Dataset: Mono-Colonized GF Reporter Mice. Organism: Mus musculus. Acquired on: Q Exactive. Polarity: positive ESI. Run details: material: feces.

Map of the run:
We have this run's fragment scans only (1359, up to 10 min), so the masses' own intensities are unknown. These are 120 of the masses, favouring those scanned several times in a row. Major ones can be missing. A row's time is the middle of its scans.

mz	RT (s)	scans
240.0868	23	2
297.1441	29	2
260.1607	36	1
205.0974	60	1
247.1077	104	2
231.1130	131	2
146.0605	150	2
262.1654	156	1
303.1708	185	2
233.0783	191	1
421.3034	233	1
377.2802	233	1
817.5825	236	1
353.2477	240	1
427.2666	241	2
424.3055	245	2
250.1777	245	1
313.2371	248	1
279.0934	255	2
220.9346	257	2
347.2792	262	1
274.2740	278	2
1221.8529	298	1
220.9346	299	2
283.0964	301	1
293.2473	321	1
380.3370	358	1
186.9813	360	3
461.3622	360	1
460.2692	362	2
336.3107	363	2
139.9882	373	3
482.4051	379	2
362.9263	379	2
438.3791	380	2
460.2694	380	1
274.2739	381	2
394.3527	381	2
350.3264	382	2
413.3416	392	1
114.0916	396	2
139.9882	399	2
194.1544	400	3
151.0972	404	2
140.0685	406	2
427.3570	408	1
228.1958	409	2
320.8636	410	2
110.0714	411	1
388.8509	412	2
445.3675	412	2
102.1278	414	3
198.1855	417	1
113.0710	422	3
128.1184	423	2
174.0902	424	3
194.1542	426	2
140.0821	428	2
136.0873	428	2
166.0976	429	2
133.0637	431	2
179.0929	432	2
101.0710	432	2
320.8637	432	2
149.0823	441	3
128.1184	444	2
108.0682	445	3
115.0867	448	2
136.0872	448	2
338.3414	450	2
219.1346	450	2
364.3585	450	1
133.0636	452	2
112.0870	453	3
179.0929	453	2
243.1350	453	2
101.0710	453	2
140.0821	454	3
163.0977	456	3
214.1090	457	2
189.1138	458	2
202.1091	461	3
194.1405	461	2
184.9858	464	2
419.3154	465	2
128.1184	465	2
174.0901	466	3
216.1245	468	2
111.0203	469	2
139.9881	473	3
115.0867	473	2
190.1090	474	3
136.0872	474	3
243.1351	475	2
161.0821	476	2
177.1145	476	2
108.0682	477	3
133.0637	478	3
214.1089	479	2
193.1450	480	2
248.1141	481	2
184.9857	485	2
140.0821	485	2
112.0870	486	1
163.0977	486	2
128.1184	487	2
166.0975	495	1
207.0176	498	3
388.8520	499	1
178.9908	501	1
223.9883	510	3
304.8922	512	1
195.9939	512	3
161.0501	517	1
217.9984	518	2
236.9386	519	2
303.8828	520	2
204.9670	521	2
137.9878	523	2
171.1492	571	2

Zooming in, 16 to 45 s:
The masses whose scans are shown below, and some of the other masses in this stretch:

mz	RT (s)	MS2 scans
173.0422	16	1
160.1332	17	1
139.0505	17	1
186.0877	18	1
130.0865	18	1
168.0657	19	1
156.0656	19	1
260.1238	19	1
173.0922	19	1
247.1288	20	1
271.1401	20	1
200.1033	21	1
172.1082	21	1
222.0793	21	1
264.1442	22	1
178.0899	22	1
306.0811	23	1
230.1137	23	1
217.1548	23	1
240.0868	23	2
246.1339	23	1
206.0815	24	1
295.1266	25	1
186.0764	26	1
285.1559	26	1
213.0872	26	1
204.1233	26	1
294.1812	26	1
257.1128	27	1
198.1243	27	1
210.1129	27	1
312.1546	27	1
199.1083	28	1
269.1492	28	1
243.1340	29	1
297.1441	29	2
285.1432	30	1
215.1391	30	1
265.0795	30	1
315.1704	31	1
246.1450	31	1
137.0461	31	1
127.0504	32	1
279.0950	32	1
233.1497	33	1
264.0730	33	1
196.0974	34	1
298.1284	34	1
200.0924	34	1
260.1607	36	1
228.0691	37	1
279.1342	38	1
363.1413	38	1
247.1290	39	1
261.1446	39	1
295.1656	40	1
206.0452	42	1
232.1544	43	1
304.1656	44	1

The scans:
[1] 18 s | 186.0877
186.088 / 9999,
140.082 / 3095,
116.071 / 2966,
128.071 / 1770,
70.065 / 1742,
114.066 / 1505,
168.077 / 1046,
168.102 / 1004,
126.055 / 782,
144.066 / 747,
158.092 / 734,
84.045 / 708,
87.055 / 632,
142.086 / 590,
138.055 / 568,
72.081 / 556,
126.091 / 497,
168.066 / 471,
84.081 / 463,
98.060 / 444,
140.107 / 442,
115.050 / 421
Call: Ion formula probably C7H12N3O3+. Estimated probability 0.81.
Structure candidates for C7H11N3O3 [M+H]+, most likely first:
- N=C(N)C(=O)N1CCCC1C(=O)O (in silico): 11%
- not listed: 89%
Assigned peaks:
- 186.088: C7H12N3O3+ precursor
- 168.077: C7H10N3O2+ loss of H2O
- 158.092: C6H12N3O2+ loss of CO
- 144.066: C6H10NO3+ loss of CH2N2
- 140.082: C6H10N3O+ loss of CH2O2
- 128.071: C6H10NO2+ loss of CH2N2O
- 126.055: C6H8NO2+ loss of CH4N2O
- 116.071: C5H10NO2+ loss of C2H2N2O
- 115.050: C4H7N2O2+ loss of C3H5NO
- 114.066: C4H8N3O+ loss of C3H4O2
- 98.060: C5H8NO+ loss of C2H4N2O2
- 87.055: C3H7N2O+ loss of C4H5NO2
- 84.081: C5H10N+
- 84.045: C4H6NO+
- 72.081: C4H10N+
- 70.065: C4H8N+

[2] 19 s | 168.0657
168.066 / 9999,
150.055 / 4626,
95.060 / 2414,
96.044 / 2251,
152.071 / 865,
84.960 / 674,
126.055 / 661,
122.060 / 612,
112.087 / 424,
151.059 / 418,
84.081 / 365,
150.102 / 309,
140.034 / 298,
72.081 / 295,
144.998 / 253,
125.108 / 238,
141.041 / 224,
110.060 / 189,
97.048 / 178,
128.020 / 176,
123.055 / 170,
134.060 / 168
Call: Composition C8H10NO3+; not identified further. Estimated probability 0.97.
Assigned peaks:
- 168.066: C8H10NO3+ precursor
- 150.055: C8H8NO2+ loss of H2O
- 140.034: C6H6NO3+ loss of C2H4
- 126.055: C6H8NO2+ loss of C2H2O
- 122.060: C7H8NO+ loss of CH2O2
- 110.060: C6H8NO+ loss of C2H2O2
- 96.044: C5H6NO+ loss of C3H4O2
- 84.081: C5H10N+ loss of C3O3

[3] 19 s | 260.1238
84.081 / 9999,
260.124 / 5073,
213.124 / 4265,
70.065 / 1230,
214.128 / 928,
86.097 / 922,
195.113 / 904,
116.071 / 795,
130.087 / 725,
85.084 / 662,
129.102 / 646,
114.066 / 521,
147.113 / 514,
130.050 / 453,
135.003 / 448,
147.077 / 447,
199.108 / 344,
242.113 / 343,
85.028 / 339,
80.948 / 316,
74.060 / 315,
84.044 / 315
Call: Ion C10H18N3O5+, likely [M+H]+ of C10H17N3O5; structure open. Estimated probability 0.96. Class: Carboxylic acids and derivatives.
Assigned peaks:
- 260.124: C10H18N3O5+ precursor
- 147.113: C6H15N2O2+
- 147.077: C5H11N2O3+
- 135.003: C2H3N2O5+
- 130.087: C6H12NO2+
- 130.050: C5H8NO3+
- 129.102: C6H13N2O+
- 116.071: C5H10NO2+
- 114.066: C4H8N3O+
- 86.097: C5H12N+
- 84.081: C5H10N+
- 70.065: C4H8N+

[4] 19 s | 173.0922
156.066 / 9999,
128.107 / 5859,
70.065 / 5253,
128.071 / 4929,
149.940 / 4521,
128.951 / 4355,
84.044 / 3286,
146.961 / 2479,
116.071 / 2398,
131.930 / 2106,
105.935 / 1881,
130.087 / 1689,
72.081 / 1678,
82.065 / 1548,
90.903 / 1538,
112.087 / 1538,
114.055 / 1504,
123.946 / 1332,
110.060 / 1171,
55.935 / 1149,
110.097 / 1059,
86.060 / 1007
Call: Ion C7H13N2O3+, likely [M+H]+ of C7H12N2O3; structure open. Estimated probability 0.75.
Assigned peaks:
- 156.066: C7H10NO3+ loss of NH3
- 130.087: C6H12NO2+ loss of HNCO
- 128.071: C6H10NO2+ loss of CH3NO
- 116.071: C5H10NO2+ loss of C2H3NO
- 114.055: C5H8NO2+ loss of C2H5NO
- 110.060: C6H8NO+ loss of CH5NO2
- 86.060: C4H8NO+ loss of C3H5NO2
- 84.044: C4H6NO+ loss of C3H7NO2
- 82.065: C5H8N+ loss of C2H5NO3
- 72.081: C4H10N+
- 70.065: C4H8N+

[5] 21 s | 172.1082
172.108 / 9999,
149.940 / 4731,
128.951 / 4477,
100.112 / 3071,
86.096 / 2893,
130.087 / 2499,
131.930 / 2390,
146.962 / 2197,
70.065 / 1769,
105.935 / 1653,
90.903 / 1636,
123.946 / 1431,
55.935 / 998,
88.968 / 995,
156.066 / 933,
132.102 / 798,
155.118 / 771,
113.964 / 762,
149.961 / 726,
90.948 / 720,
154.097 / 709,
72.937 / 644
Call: Ion formula probably C7H14N3O2+. This ion alone may not settle the call.

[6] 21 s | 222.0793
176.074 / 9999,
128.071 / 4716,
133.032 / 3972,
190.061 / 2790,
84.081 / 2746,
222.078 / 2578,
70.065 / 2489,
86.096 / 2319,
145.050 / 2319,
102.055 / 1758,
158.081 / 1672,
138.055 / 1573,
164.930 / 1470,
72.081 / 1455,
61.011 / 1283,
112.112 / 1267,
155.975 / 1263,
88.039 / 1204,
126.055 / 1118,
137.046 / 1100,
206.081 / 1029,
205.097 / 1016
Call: Ion C8H16NO4S+, likely [M+H]+ of C8H15NO4S; structure open. Estimated probability 0.99. Class: Carboxylic acids and derivatives.
Assigned peaks:
- 222.078: C8H16NO4S+ precursor
- 176.074: C7H14NO2S+ loss of CH2O2
- 158.081: C7H12NO3+ loss of CH4OS
- 145.050: C6H9O4+ loss of C2H7NS
- 138.055: C7H8NO2+
- 133.032: C5H9O2S+ loss of C3H7NO2
- 128.071: C6H10NO2+ loss of C2H6O2S
- 126.055: C6H8NO2+
- 112.112: C7H14N+
- 102.055: C4H8NO2+
- 88.039: C3H6NO2+
- 86.096: C5H12N+
- 84.081: C5H10N+
- 72.081: C4H10N+
- 70.065: C4H8N+
- 61.011: C2H5S+

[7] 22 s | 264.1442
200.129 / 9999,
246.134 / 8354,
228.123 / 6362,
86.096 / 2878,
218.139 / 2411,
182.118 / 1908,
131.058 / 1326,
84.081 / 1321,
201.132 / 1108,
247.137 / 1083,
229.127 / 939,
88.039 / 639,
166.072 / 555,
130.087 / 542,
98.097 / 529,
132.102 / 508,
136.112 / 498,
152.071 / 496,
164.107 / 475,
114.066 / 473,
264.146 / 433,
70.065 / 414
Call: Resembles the [M+H]+ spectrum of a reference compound (CC(C)CC(NC(C=O)C(O)C(O)C(O)CO)C(=O)O, m/z 294.1547); the precursor differs by -CH2O. 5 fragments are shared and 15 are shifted. So [M+H]+ of C11H21NO6. The link is tentative.
Assigned peaks:
- 264.146: C11H22NO6+ precursor
- 246.134: C11H20NO5+ loss of H2O
- 228.123: C11H18NO4+ loss of 2 H2O
- 218.139: C10H20NO4+ loss of CH2O2
- 200.129: C10H18NO3+ loss of CH2O2 + H2O
- 182.118: C10H16NO2+
- 164.107: C10H14NO+
- 136.112: C9H14N+
- 132.102: C6H14NO2+
- 98.097: C6H12N+
- 88.039: C3H6NO2+
- 86.096: C5H12N+

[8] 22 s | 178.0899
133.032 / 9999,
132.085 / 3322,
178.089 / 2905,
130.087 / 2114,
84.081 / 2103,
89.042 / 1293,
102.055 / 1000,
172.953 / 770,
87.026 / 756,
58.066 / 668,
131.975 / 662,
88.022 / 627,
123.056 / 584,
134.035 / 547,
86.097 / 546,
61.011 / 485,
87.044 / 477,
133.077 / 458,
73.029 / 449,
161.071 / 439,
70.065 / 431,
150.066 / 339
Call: Ion C7H16NO2S+, likely [M+H]+ of C7H15NO2S; structure open. Estimated probability 0.96. Class: Carboxylic acids and derivatives.
Structure candidates for C7H15NO2S [M+H]+, most likely first:
- 2-(dimethylamino)-4-methylsulfanylbutanoic acid, CSCCC(C(=O)O)N(C)C: 35%
- 2-(ethylamino)-4-methylsulfanylbutanoic acid, CCNC(CCSC)C(=O)O: 6%
- not listed: 59%
Assigned peaks:
- 178.089: C7H16NO2S+ precursor
- 133.032: C5H9O2S+ loss of C2H7N
- 132.085: C6H14NS+ loss of CH2O2
- 130.087: C6H12NO2+ loss of CH4S
- 102.055: C4H8NO2+ loss of C3H8S
- 89.042: C4H9S+ loss of C3H7NO2
- 88.022: C3H6NS+ loss of C4H10O2
- 87.044: C4H7O2+ loss of C3H9NS
- 87.026: C4H7S+ loss of C3H9NO2
- 86.097: C5H12N+ loss of C2H4O2S
- 84.081: C5H10N+ loss of C2H6O2S
- 73.029: C3H5O2+
- 70.065: C4H8N+
- 61.011: C2H5S+
- 58.066: C3H8N+

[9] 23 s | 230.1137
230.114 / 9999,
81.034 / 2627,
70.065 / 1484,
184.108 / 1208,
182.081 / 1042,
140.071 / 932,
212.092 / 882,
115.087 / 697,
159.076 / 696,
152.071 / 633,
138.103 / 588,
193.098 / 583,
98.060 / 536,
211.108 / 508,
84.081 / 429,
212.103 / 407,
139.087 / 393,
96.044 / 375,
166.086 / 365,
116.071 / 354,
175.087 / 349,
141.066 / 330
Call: Ion C9H16N3O4+, likely [M+H]+ of C9H15N3O4; structure open. Estimated probability 0.85.
Assigned peaks:
- 230.114: C9H16N3O4+ precursor
- 212.103: C9H14N3O3+ loss of H2O
- 184.108: C8H14N3O2+ loss of CH2O2
- 159.076: C6H11N2O3+ loss of C3H5NO
- 152.071: C8H10NO2+ loss of CH6N2O2
- 141.066: C6H9N2O2+ loss of C3H7NO2
- 140.071: C7H10NO2+ loss of C2H6N2O2
- 139.087: C7H11N2O+ loss of C2H5NO3
- 138.103: C7H12N3+ loss of C2H4O4
- 116.071: C5H10NO2+
- 115.087: C5H11N2O+
- 98.060: C5H8NO+
- 96.044: C5H6NO+
- 84.081: C5H10N+
- 81.034: C5H5O+
- 70.065: C4H8N+

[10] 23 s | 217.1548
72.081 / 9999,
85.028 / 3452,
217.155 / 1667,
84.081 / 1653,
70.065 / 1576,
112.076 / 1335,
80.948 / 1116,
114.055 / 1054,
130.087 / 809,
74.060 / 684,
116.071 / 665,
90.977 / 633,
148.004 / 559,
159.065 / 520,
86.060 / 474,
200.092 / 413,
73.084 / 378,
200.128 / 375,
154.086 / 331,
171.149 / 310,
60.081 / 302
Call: Ion C10H21N2O3+, likely [M+H]+ of C10H20N2O3; structure open. Estimated probability 0.94. Class: Carboxylic acids and derivatives.
Structure candidates for C10H20N2O3 [M+H]+, most likely first:
- Valylvaline, CC(C)C(N)C(=O)NC(C(=O)O)C(C)C: 18%
- 2-(2-aminopentanoylamino)-3-methylbutanoic acid, CCCC(N)C(=O)NC(C(=O)O)C(C)C: 4%
- not listed: 78%
Assigned peaks:
- 217.155: C10H21N2O3+ precursor
- 130.087: C6H12NO2+ loss of C4H9NO
- 116.071: C5H10NO2+
- 114.055: C5H8NO2+
- 112.076: C6H10NO+
- 86.060: C4H8NO+
- 85.028: C4H5O2+
- 84.081: C5H10N+
- 74.060: C3H8NO+
- 72.081: C4H10N+
- 70.065: C4H8N+

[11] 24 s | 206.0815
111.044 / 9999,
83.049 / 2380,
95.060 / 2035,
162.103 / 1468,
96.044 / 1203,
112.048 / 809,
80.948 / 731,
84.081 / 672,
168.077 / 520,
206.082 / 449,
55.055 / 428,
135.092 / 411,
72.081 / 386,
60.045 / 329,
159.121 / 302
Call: Composition C11H12NO3+; not identified further. Estimated probability 0.97.
Assigned peaks:
- 206.082: C11H12NO3+ precursor
- 111.044: C6H7O2+ loss of C5H5NO
- 96.044: C5H6NO+
- 83.049: C5H7O+
- 55.055: C4H7+

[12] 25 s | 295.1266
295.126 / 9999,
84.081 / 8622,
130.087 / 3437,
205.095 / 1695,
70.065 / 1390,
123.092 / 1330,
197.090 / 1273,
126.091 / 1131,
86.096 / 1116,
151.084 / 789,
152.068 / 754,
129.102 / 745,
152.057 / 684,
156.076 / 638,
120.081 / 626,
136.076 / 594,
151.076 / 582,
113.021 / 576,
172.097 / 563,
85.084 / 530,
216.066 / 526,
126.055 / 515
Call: Ion C12H20N2NaO5+, likely [M+Na]+ of C12H20N2O5; structure open. This ion alone may not settle the call. Estimated probability 0.91.
Assigned peaks:
- 295.126: C12H20N2NaO5+ precursor
- 205.095: C9H14N2NaO2+ loss of C3H6O3
- 197.090: C7H14N2NaO3+ loss of C5H6O2
- 172.097: C8H14NO3+
- 152.068: C6H11NNaO2+
- 151.084: C6H12N2NaO+
- 151.076: C9H11O2+
- 136.076: C8H10NO+
- 130.087: C6H12NO2+
- 129.102: C6H13N2O+
- 126.091: C7H12NO+
- 126.055: C6H8NO2+
- 123.092: C7H11N2+
- 120.081: C8H10N+
- 113.021: C3H6NaO3+
- 86.096: C5H12N+
- 84.081: C5H10N+
- 70.065: C4H8N+

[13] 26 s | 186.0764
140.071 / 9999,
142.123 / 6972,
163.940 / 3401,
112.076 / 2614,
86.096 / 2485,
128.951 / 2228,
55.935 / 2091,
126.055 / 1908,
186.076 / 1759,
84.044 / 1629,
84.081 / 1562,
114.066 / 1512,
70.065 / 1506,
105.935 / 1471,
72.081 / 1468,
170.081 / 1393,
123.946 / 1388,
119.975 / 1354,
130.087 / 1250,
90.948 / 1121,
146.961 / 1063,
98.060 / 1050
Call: Ion formula probably C8H12NO4+. A better scan would help confirm this. Estimated probability 0.73.
Assigned peaks:
- 186.076: C8H12NO4+ precursor
- 140.071: C7H10NO2+ loss of CH2O2
- 130.087: C6H12NO2+ loss of C2O2
- 126.055: C6H8NO2+ loss of C2H4O2
- 112.076: C6H10NO+ loss of C2H2O3
- 98.060: C5H8NO+ loss of C3H4O3
- 86.096: C5H12N+ loss of C3O4
- 84.081: C5H10N+
- 84.044: C4H6NO+
- 72.081: C4H10N+
- 70.065: C4H8N+

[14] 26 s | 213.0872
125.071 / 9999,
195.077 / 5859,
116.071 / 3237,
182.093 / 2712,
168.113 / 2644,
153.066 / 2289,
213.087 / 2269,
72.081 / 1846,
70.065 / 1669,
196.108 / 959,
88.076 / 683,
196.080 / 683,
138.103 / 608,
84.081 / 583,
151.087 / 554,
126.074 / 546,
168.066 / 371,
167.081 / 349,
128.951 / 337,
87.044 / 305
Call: Ion C9H13N2O4+, likely [M+H]+ of C9H12N2O4; structure open. Estimated probability 0.91.
Structure candidates for C9H12N2O4 [M+H]+, most likely first:
- O=C(O)CC1NC(=O)C2CCCN2C1=O: 13%
- not listed: 87%
Assigned peaks:
- 213.087: C9H13N2O4+ precursor
- 195.077: C9H11N2O3+ loss of H2O
- 153.066: C7H9N2O2+ loss of C2H4O2
- 151.087: C8H11N2O+ loss of CH2O3
- 125.071: C6H9N2O+ loss of C3H4O3
- 116.071: C5H10NO2+ loss of C4H3NO2
- 88.076: C4H10NO+
- 84.081: C5H10N+
- 72.081: C4H10N+
- 70.065: C4H8N+

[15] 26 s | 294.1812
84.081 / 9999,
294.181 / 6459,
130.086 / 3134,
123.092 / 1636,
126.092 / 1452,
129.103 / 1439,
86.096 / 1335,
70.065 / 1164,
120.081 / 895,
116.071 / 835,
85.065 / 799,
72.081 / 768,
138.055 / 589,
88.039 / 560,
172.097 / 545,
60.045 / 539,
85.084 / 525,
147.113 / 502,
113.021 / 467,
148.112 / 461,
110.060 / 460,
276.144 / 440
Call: Ion formula probably C15H24N3O3+. Estimated probability 0.56.
Assigned peaks:
- 294.181: C15H24N3O3+ precursor
- 172.097: C8H14NO3+
- 148.112: C10H14N+
- 147.113: C6H15N2O2+
- 138.055: C7H8NO2+
- 130.086: C6H12NO2+
- 129.103: C6H13N2O+
- 126.092: C7H12NO+
- 123.092: C7H11N2+
- 120.081: C8H10N+
- 116.071: C5H10NO2+
- 110.060: C6H8NO+
- 88.039: C3H6NO2+
- 86.096: C5H12N+
- 85.065: C5H9O+
- 84.081: C5H10N+
- 72.081: C4H10N+
- 70.065: C4H8N+
- 60.045: C2H6NO+

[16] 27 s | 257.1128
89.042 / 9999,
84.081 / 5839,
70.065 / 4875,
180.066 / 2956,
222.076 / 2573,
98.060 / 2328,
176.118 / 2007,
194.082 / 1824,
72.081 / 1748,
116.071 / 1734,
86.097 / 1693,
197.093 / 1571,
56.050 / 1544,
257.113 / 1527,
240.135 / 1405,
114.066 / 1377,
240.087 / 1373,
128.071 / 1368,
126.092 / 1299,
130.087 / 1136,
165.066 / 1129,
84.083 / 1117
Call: Ion formula probably C11H17N2O5+. This ion alone may not settle the call. Estimated probability 0.84.
Assigned peaks:
- 257.113: C11H17N2O5+ precursor
- 240.087: C11H14NO5+ loss of NH3
- 222.076: C11H12NO4+ loss of H2O + NH3
- 197.093: C9H13N2O3+ loss of C2H4O2
- 194.082: C10H12NO3+ loss of CH5NO2
- 180.066: C9H10NO3+ loss of C2H7NO2
- 165.066: C8H9N2O2+ loss of C3H8O3
- 130.087: C6H12NO2+
- 128.071: C6H10NO2+
- 126.092: C7H12NO+
- 116.071: C5H10NO2+
- 98.060: C5H8NO+
- 86.097: C5H12N+
- 84.081: C5H10N+
- 72.081: C4H10N+
- 70.065: C4H8N+
- 56.050: C3H6N+

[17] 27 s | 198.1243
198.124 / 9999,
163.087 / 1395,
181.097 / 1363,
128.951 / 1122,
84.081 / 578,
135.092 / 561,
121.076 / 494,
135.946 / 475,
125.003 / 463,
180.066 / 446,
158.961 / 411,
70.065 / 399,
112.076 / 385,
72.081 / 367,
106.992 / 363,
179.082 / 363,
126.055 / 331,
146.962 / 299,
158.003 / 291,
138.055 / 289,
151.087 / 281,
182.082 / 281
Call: Ion formula probably C9H16N3O2+. Estimated probability 0.90.
Assigned peaks:
- 198.124: C9H16N3O2+ precursor
- 181.097: C9H13N2O2+ loss of NH3
- 163.087: C9H11N2O+ loss of H2O + NH3
- 151.087: C8H11N2O+ loss of CH5NO
- 138.055: C7H8NO2+ loss of C2H8N2
- 135.092: C8H11N2+ loss of CH5NO2
- 126.055: C6H8NO2+ loss of C3H8N2
- 121.076: C7H9N2+ loss of C2H7NO2
- 112.076: C6H10NO+ loss of C3H6N2O
- 84.081: C5H10N+
- 72.081: C4H10N+
- 70.065: C4H8N+

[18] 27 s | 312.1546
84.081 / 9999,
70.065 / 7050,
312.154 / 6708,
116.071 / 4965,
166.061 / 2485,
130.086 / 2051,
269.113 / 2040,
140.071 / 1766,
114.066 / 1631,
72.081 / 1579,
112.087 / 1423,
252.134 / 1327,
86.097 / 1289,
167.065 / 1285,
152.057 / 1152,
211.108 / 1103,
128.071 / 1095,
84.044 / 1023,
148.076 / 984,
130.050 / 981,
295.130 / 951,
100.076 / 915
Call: Ion formula probably C14H22N3O5+. This ion alone may not settle the call. Estimated probability 0.67.
Assigned peaks:
- 312.154: C14H22N3O5+ precursor
- 295.130: C14H19N2O5+ loss of NH3
- 269.113: C12H17N2O5+ loss of C2H5N
- 252.134: C12H18N3O3+ loss of C2H4O2
- 211.108: C10H15N2O3+
- 166.061: C7H8N3O2+
- 148.076: C9H10NO+
- 140.071: C7H10NO2+
- 130.086: C6H12NO2+
- 130.050: C5H8NO3+
- 128.071: C6H10NO2+
- 116.071: C5H10NO2+
- 114.066: C4H8N3O+
- 112.087: C5H10N3+
- 100.076: C5H10NO+
- 86.097: C5H12N+
- 84.081: C5H10N+
- 84.044: C4H6NO+
- 72.081: C4H10N+
- 70.065: C4H8N+

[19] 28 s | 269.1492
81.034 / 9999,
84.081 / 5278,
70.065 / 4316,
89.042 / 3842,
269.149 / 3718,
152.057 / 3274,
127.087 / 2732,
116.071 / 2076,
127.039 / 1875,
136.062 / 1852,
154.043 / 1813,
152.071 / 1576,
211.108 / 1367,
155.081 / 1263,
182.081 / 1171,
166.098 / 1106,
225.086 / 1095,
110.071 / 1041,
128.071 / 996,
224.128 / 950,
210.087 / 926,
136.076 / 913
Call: Small ions: 155.081 C7H11N2O2+, 152.071 C8H10NO2+, 136.076 C8H10NO+, 136.062 C5H6N5+, 128.071 C6H10NO2+, 127.087 C6H11N2O+, 127.039 C6H7O3+, 116.071 C5H10NO2+, 110.071 C5H8N3+, 84.081 C5H10N+, 81.034 C5H5O+, 70.065 C4H8N+. Commonly read as 136.062 (protonated adenine), 84.081 (lysine or pipecolate immonium), 70.065 (proline immonium), though other structures fit. Ranked ion formulas (unconfirmed): C13H21N2O4+ 0.16.

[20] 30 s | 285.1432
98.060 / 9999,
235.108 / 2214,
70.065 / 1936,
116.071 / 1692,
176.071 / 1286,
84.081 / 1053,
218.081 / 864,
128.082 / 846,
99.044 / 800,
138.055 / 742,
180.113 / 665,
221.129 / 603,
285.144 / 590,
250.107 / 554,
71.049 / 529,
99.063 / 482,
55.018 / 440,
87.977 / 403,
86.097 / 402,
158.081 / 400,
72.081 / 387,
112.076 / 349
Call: Small ions: 138.055 C7H8NO2+, 128.082 C5H10N3O+, 116.071 C5H10NO2+, 99.044 C5H7O2+, 98.060 C5H8NO+, 84.081 C5H10N+, 71.049 C4H7O+, 70.065 C4H8N+. Commonly read as 70.065 (proline immonium), though other structures fit.

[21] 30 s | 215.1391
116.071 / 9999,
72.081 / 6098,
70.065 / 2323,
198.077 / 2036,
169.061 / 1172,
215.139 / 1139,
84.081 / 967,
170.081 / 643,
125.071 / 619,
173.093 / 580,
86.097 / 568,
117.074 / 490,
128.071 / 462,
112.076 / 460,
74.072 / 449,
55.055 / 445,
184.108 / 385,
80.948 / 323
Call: Level 3: C10H18N2O3 | [M+H]+ | Valylproline or isomer | O=C(O)C1CCCN1C(=O)C(N)C(C)C. Compound class: Organic acids and derivatives > Carboxylic acids and derivatives.
Assigned peaks:
- 215.139: C10H19N2O3+ precursor
- 170.081: C8H12NO3+ loss of C2H7N
- 125.071: C6H9N2O+ loss of C4H10O2
- 116.071: C5H10NO2+ loss of C5H9NO
- 86.097: C5H12N+
- 84.081: C5H10N+
- 72.081: C4H10N+
- 70.065: C4H8N+
- 55.055: C4H7+

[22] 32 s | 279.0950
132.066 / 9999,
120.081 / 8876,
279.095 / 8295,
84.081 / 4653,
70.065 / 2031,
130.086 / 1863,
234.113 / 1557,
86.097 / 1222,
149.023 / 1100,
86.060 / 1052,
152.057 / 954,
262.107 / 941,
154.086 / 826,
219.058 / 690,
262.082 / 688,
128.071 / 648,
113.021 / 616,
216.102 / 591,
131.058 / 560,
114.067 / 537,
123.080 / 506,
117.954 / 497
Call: Ion formula probably C11H16N2NaO5+. This ion alone may not settle the call. Estimated probability 0.75.
Assigned peaks:
- 279.095: C11H16N2NaO5+ precursor
- 154.086: C8H12NO2+
- 149.023: C8H5O3+
- 132.066: C5H10NO3+
- 131.058: C6H8N2Na+
- 130.086: C6H12NO2+
- 128.071: C6H10NO2+
- 123.080: C8H11O+
- 120.081: C8H10N+
- 113.021: C3H6NaO3+
- 86.097: C5H12N+
- 86.060: C4H8NO+
- 84.081: C5H10N+
- 70.065: C4H8N+

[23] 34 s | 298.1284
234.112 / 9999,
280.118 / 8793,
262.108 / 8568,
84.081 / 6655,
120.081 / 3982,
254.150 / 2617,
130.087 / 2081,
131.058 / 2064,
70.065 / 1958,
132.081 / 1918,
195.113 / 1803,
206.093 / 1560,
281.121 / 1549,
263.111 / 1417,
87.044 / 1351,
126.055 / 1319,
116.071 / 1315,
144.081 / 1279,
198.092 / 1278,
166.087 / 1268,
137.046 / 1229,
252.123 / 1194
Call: Ion C14H20NO6+, likely [M+H]+ of C14H19NO6; structure open. Estimated probability 0.91. Class: Carboxylic acids and derivatives.
Structure candidates for C14H19NO6 [M+H]+, most likely first:
- O=C(O)C(Cc1ccccc1)NCC1(O)OCC(O)C1O: 24%
- O=C(O)C(Cc1ccccc1)NCC(=O)C(O)C(O)CO: 19%
- not listed: 57%
Assigned peaks:
- 280.118: C14H18NO5+ loss of H2O
- 262.108: C14H16NO4+ loss of 2 H2O
- 252.123: C13H18NO4+ loss of CH2O2
- 234.112: C13H16NO3+ loss of CH2O2 + H2O
- 198.092: C13H12NO+
- 166.087: C9H12NO2+
- 144.081: C10H10N+
- 132.081: C9H10N+
- 130.087: C6H12NO2+
- 126.055: C6H8NO2+
- 120.081: C8H10N+
- 116.071: C5H10NO2+
- 87.044: C4H7O2+
- 84.081: C5H10N+
- 70.065: C4H8N+

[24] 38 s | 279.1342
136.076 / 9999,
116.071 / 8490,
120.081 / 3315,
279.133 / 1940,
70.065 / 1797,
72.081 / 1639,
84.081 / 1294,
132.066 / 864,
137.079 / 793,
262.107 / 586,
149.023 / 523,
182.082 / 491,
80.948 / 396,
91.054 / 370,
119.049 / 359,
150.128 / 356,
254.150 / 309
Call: [M+H]+ of tyrosyl-proline (C14H18N2O4); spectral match. NC(Cc1ccc(O)cc1)C(=O)N1CCCC1C(=O)O. Compound class: Carboxylic acids and derivatives.
Assigned peaks:
- 279.133: C14H19N2O4+ precursor
- 262.107: C14H16NO4+ loss of NH3
- 149.023: C8H5O3+
- 136.076: C8H10NO+ tyrosine immonium
- 120.081: C8H10N+ phenylalanine immonium
- 119.049: C8H7O+
- 116.071: C5H10NO2+
- 91.054: C7H7+ benzyl/tropylium
- 84.081: C5H10N+
- 72.081: C4H10N+
- 70.065: C4H8N+ pyrrolinium (proline/pyrrolidine immonium)

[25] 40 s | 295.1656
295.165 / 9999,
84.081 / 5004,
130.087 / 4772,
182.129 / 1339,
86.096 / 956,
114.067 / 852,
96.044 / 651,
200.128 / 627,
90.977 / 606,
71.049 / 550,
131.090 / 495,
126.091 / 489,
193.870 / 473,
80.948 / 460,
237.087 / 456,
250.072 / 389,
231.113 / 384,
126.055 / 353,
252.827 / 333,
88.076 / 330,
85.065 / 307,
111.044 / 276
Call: Ion formula probably C15H23N2O4+. Estimated probability 0.88. Class: Carboxylic acids and derivatives. A better scan would help confirm this.
Assigned peaks:
- 295.165: C15H23N2O4+ precursor
- 237.087: C11H13N2O4+ loss of C4H10
- 231.113: C13H15N2O2+
- 200.128: C10H18NO3+ loss of C5H5NO
- 130.087: C6H12NO2+
- 126.091: C7H12NO+
- 126.055: C6H8NO2+
- 111.044: C6H7O2+
- 96.044: C5H6NO+
- 88.076: C4H10NO+
- 86.096: C5H12N+
- 85.065: C5H9O+
- 84.081: C5H10N+
- 71.049: C4H7O+

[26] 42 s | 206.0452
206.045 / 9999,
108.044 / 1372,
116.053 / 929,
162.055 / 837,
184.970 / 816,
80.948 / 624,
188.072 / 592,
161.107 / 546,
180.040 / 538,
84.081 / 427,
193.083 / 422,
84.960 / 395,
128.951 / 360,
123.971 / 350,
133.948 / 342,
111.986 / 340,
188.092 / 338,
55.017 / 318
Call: Ion formula probably C10H8NO4+. A better scan would help confirm this.

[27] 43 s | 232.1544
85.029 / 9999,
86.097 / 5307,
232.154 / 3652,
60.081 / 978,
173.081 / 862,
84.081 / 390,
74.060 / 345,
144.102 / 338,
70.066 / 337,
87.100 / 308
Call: CAR 4:0, C11H21NO4, [M+H]+; acylcarnitine by its class-specific fragments.
Assigned peaks:
- 232.154: C11H22NO4+ precursor
- 173.081: C8H13O4+ loss of C3H9N
- 86.097: C5H12N+
- 85.029: C4H5O2+
- 60.081: C3H10N+

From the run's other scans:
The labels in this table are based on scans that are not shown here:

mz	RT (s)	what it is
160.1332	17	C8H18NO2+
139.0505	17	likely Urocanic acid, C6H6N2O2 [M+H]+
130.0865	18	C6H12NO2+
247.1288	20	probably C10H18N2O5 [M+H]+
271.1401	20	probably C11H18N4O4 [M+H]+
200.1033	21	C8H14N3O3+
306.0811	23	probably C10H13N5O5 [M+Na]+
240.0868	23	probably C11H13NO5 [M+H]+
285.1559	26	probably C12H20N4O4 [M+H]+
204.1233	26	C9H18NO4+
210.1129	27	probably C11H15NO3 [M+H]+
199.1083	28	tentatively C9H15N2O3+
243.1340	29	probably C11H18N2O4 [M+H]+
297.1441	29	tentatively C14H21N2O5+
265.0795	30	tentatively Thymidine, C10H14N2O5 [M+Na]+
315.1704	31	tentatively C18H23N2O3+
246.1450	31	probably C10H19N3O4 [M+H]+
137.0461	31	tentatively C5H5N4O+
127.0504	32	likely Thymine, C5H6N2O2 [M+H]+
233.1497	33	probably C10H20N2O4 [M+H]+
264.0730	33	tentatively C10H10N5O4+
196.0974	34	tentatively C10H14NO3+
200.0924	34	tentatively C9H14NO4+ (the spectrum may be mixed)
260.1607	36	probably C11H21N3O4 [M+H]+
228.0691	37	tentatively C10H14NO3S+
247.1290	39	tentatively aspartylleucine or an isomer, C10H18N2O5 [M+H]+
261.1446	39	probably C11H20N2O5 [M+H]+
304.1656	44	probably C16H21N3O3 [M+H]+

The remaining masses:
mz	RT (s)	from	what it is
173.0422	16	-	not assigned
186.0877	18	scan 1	tentatively C7H12N3O3+
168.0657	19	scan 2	C8H10NO3+
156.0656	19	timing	probably [M+H-NH3]+ of the molecule that gives 173.0922 (C7H12N2O3)
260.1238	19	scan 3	probably C10H17N3O5 [M+H]+
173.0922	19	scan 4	probably C7H12N2O3 [M+H]+
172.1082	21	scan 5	tentatively C7H14N3O2+
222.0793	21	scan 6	probably C8H15NO4S [M+H]+
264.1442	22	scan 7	probably C11H21NO6 [M+H]+
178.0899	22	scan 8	probably C7H15NO2S [M+H]+
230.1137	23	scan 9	probably C9H15N3O4 [M+H]+
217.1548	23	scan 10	probably C10H20N2O3 [M+H]+
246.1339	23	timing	probably [M+H-H2O]+ of the molecule that gives 264.1442 (C11H21NO6)
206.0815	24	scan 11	C11H12NO3+
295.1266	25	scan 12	probably C12H20N2O5 [M+Na]+
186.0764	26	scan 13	tentatively C8H12NO4+
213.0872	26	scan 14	probably C9H12N2O4 [M+H]+
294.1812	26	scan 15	tentatively C15H24N3O3+
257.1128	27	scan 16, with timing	probably [M+NH4]+ of the molecule that gives 240.0868 (C11H13NO5)
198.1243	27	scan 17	tentatively C9H16N3O2+
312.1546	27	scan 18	tentatively C14H22N3O5+
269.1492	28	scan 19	not assigned
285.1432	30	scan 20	not assigned
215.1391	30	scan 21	tentatively Valylproline or an isomer, C10H18N2O3 [M+H]+
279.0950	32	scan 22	tentatively C11H16N2NaO5+
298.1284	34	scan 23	probably C14H19NO6 [M+H]+
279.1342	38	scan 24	putatively tyrosyl-proline, C14H18N2O4 [M+H]+
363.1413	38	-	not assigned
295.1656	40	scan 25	tentatively C15H23N2O4+
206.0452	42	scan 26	tentatively C10H8NO4+
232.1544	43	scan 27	CAR 4:0, C11H21NO4 [M+H]+

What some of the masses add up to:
- At 19 s, 2 masses probably come from one molecule, C7H12N2O3: 173.0922 [M+H]+ and 156.0656 [M+H-NH3]+.
- At 22 s, 2 masses probably come from one molecule, C11H21NO6: 264.1442 [M+H]+ and 246.1339 [M+H-H2O]+.
- At 23 s, 2 masses probably come from one molecule, C11H13NO5: 240.0868 [M+H]+ and 257.1128 [M+NH4]+.